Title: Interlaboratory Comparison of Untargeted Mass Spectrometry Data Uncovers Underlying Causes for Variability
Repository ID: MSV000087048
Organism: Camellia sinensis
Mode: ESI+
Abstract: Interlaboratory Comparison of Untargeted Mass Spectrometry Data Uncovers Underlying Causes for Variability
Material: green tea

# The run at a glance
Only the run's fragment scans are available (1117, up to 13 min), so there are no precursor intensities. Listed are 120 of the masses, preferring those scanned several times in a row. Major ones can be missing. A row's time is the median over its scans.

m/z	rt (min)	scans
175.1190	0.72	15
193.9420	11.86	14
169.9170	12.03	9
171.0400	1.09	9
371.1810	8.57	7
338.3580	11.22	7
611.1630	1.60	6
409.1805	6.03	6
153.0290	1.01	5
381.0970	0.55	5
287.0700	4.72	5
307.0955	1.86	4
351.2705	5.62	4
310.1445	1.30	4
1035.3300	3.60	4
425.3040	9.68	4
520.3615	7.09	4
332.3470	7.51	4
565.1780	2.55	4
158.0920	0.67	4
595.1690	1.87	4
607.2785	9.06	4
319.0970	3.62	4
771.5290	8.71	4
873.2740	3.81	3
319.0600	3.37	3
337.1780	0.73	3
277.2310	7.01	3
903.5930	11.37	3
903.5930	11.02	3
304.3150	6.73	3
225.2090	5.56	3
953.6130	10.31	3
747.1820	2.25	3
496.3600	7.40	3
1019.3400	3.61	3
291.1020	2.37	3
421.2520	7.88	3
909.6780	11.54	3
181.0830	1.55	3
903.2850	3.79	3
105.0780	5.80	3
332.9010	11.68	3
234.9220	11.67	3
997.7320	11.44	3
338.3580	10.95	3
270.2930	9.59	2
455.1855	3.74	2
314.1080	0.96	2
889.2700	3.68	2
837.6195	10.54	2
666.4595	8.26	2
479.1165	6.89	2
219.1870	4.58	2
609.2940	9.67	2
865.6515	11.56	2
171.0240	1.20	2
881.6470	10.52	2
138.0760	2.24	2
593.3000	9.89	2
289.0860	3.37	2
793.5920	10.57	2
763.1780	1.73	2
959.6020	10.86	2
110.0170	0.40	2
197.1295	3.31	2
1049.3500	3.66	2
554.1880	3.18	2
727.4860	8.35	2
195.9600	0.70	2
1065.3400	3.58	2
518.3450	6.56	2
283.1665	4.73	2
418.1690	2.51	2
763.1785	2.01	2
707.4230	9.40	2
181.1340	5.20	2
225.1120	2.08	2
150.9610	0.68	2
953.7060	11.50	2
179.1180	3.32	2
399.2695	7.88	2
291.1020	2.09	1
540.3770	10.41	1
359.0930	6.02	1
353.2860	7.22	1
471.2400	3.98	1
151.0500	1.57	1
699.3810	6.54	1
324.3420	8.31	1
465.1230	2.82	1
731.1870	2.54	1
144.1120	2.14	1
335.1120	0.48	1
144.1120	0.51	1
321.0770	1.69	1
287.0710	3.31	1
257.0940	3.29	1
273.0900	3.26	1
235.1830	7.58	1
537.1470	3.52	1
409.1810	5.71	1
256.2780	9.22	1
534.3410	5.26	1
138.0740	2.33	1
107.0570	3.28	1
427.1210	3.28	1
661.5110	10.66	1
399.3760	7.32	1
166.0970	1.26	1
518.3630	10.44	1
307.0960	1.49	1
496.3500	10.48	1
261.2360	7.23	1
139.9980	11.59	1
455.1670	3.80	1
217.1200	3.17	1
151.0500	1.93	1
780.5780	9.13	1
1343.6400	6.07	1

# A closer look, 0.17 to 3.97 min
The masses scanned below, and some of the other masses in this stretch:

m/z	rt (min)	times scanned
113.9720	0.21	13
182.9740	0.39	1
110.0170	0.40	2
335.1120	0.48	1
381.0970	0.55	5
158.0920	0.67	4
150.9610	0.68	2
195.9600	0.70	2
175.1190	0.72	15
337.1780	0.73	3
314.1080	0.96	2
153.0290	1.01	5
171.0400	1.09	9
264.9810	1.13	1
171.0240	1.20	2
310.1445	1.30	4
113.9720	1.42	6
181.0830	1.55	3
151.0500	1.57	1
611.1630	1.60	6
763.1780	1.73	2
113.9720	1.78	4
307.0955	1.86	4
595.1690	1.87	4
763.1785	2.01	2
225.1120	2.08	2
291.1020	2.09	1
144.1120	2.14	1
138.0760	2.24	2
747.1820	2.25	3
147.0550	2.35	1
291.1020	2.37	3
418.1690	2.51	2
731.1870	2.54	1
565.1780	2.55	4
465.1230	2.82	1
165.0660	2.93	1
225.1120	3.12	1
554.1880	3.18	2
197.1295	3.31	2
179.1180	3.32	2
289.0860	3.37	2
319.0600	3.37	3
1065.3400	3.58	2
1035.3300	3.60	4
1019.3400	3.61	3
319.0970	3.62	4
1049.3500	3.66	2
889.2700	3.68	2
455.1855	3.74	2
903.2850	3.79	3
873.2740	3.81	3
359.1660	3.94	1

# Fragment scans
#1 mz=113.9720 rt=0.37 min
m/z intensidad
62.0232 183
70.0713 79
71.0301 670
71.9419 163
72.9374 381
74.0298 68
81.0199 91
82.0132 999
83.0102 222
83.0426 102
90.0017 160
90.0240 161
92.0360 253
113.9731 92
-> Reads as inorganic or metal-containing ion. This scan alone may not settle the call. Confidence 0.78.

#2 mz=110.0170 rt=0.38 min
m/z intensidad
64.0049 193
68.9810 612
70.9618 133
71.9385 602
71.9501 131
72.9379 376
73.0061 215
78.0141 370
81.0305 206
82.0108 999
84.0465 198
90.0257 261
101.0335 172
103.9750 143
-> Reads as inorganic or metal-containing ion. This scan alone may not settle the call. Confidence 0.78.

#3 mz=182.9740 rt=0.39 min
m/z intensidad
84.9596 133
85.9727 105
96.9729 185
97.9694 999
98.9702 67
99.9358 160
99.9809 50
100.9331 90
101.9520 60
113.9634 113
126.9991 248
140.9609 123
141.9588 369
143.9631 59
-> Reads as inorganic or metal-containing ion. Confidence 0.80.

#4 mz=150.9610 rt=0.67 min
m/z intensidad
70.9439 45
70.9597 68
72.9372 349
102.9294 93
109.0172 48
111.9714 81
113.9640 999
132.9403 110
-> Reads as inorganic or metal-containing ion. Confidence 0.80.

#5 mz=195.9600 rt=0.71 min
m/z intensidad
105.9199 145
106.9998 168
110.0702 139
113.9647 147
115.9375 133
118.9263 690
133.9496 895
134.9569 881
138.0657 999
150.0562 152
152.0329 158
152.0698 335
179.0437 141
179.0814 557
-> Reads as chromium adduct ion (CrCH8N2O4S+). Confidence 0.67.

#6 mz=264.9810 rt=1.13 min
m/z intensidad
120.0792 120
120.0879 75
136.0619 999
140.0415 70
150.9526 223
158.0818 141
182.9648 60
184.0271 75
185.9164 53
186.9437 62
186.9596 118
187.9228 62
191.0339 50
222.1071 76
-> Reads as inorganic or metal-containing ion. This scan alone may not settle the call. Confidence 0.67.

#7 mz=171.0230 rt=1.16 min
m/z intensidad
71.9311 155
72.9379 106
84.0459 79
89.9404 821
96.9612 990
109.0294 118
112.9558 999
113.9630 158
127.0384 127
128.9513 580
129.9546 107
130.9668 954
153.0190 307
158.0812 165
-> Reads as inorganic or metal-containing ion. Confidence 0.80.

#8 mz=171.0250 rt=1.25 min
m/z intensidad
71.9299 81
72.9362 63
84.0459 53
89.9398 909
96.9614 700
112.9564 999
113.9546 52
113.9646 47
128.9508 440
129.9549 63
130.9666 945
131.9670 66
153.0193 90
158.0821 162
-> Reads as inorganic or metal-containing ion. Confidence 0.80.

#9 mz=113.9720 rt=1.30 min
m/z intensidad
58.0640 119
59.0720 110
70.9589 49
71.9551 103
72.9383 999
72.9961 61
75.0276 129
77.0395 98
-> Reads as inorganic or metal-containing ion. This scan alone may not settle the call. Confidence 0.78.

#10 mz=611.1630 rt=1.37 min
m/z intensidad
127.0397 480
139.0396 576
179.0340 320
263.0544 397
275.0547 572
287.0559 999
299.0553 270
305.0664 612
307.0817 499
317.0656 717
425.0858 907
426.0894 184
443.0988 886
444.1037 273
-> Ion formula probably C27H31O16+. This scan alone may not settle the call. Confidence 0.79.
Fragment ions:
- 127.0397 = C6H7O3+
- 139.0396 = C7H7O3+
- 179.0340 = C9H7O4+
- 263.0544 = C13H11O6+
- 275.0547 = C14H11O6+
- 287.0559 = C15H11O6+
- 299.0553 = C16H11O6+
- 305.0664 = C15H13O7+
- 307.0817 = C15H15O7+
- 317.0656 = C16H13O7+

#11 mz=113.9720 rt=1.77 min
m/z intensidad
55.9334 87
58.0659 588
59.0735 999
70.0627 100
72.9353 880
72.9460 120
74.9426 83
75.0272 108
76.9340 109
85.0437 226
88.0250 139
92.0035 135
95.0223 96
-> Reads as inorganic or metal-containing ion. This scan alone may not settle the call. Confidence 0.78.

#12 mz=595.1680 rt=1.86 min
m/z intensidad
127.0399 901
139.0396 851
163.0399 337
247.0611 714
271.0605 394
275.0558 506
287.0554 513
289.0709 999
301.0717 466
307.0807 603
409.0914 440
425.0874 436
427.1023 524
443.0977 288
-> Ion formula probably C27H31O15+. This scan alone may not settle the call. Confidence 0.77.
Chance of each structure for C27H31O15 [M]+:
- Cyanidin-3-O-rutinoside, CC1OC(OCC2OC(Oc3cc4c(O)cc(O)cc4[o+]c3-c3ccc(O)c(O)c3)C(O)C(O)C2O)C(O)C(O)C1O: 24%
- not listed: 76%
Fragment ions:
- 127.0399 = C6H7O3+
- 139.0396 = C7H7O3+
- 163.0399 = C9H7O3+
- 247.0611 = C13H11O5+
- 271.0605 = C15H11O5+
- 275.0558 = C14H11O6+
- 287.0554 = C15H11O6+
- 289.0709 = C15H13O6+
- 301.0717 = C16H13O6+
- 307.0807 = C15H15O7+
- 427.1023 = C22H19O9+
- 443.0977 = C22H19O10+

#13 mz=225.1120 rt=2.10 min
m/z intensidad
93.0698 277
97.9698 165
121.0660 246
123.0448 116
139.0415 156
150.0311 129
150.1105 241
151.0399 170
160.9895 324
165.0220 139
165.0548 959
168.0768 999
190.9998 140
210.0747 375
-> C12H17O4+; most likely C12H16O4 as [M+H]+. No structure assigned. Confidence 0.83.
Fragment ions:
- 93.0698 = C7H9+
- 121.0660 = C8H9O+
- 123.0448 = C7H7O2+
- 151.0399 = C8H7O3+ (loss of C4H10O)
- 165.0548 = C9H9O3+ (loss of C3H8O)

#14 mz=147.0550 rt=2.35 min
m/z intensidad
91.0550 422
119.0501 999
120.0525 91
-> Composition C8H7N2O+; not identified further.

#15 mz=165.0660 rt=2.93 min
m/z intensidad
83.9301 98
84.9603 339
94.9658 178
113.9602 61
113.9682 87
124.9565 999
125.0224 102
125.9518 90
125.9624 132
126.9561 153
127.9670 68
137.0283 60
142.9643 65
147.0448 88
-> Reads as inorganic or metal-containing ion. This scan alone may not settle the call. Confidence 0.78.

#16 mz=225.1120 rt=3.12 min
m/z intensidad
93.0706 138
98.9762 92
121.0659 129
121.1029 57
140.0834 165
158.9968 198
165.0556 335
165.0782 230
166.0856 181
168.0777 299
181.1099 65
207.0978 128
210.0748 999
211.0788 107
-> Ion formula probably C12H17O4+. This scan alone may not settle the call.

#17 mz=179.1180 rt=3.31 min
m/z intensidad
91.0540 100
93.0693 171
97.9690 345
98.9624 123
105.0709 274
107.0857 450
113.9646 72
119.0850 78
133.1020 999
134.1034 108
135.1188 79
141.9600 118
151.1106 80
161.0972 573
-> Composition C10H15N2O+; not identified further.

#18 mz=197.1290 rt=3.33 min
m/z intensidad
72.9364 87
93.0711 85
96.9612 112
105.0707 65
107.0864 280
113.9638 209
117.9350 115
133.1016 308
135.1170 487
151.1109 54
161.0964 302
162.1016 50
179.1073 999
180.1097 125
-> Ion formula probably C10H17N2O2+.

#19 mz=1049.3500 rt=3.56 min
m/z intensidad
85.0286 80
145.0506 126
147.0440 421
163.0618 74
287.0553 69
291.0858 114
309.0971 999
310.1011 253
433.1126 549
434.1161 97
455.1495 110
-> Ion formula probably C49H61O25+. Confidence 0.65.
Fragment ions:
- 85.0286 = C4H5O2+
- 145.0506 = C6H9O4+
- 147.0440 = C9H7O2+
- 287.0553 = C15H11O6+
- 291.0858 = C15H15O6+
- 309.0971 = C15H17O7+
- 433.1126 = C21H21O10+
- 455.1495 = C28H23O6+

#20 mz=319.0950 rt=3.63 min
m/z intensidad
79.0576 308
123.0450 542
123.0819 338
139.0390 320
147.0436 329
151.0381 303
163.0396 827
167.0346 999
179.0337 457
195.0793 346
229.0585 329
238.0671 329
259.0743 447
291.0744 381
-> Ion formula probably C20H15O4+. This scan alone may not settle the call. Confidence 0.79.
Fragment ions:
- 123.0450 = C7H7O2+
- 139.0390 = C7H7O3+
- 147.0436 = C9H7O2+
- 151.0381 = C8H7O3+
- 163.0396 = C9H7O3+
- 167.0346 = C8H7O4+
- 179.0337 = C9H7O4+
- 195.0793 = C14H11O+
- 259.0743 = C18H11O2+ (loss of C2H4O2)

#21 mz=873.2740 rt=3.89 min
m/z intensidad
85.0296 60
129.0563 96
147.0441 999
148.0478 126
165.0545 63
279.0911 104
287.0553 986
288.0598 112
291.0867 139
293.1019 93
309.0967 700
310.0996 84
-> Ion formula probably C42H49O20+. Another ion of the same compound would help confirm this. Confidence 0.68.
Fragment ions:
- 85.0296 = C4H5O2+
- 147.0441 = C9H7O2+
- 165.0545 = C9H9O3+
- 287.0553 = C15H11O6+
- 291.0867 = C15H15O6+
- 293.1019 = C15H17O6+
- 309.0967 = C15H17O7+

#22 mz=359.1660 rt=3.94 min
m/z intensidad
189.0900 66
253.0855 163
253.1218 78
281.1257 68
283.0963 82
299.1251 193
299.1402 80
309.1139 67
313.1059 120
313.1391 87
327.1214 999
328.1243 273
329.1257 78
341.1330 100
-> Reads as metal adduct ion. Confidence 0.54.

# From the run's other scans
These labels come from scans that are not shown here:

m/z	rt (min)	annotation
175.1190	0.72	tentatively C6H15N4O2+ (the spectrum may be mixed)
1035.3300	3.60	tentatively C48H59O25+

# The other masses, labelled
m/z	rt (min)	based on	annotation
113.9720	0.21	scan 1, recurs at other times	probably an inorganic or metal-containing ion (perhaps background, or a peak's tail)
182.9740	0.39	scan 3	probably an inorganic or metal-containing ion
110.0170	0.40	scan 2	probably an inorganic or metal-containing ion
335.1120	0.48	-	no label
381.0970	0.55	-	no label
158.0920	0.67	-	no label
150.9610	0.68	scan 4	probably an inorganic or metal-containing ion
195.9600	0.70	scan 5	probably a chromium adduct ion
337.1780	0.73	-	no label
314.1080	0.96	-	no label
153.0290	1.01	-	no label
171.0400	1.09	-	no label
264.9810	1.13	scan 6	probably an inorganic or metal-containing ion
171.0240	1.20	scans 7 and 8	probably an inorganic or metal-containing ion
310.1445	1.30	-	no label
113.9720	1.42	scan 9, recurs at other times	probably an inorganic or metal-containing ion (perhaps background, or a peak's tail)
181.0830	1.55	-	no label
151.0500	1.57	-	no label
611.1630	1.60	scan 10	tentatively C27H31O16+
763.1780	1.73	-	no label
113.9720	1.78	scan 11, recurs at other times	probably an inorganic or metal-containing ion (perhaps background, or a peak's tail)
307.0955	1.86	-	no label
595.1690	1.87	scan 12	tentatively C27H31O15+
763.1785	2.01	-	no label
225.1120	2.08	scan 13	probably C12H16O4 [M+H]+
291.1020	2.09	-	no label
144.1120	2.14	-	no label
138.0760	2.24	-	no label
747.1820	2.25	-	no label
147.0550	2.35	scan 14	probably C8H7N2O+
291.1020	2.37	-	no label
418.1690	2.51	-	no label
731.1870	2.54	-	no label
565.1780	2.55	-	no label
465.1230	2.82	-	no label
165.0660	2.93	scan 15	probably an inorganic or metal-containing ion
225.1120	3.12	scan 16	tentatively C12H17O4+
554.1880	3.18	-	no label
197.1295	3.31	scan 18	tentatively C10H17N2O2+
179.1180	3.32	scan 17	probably C10H15N2O+
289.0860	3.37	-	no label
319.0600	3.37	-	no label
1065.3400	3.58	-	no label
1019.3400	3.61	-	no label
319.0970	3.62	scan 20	tentatively C20H15O4+
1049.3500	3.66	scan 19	tentatively C49H61O25+
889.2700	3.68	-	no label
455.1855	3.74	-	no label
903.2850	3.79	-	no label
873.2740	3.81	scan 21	tentatively C42H49O20+
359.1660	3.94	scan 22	probably a metal adduct ion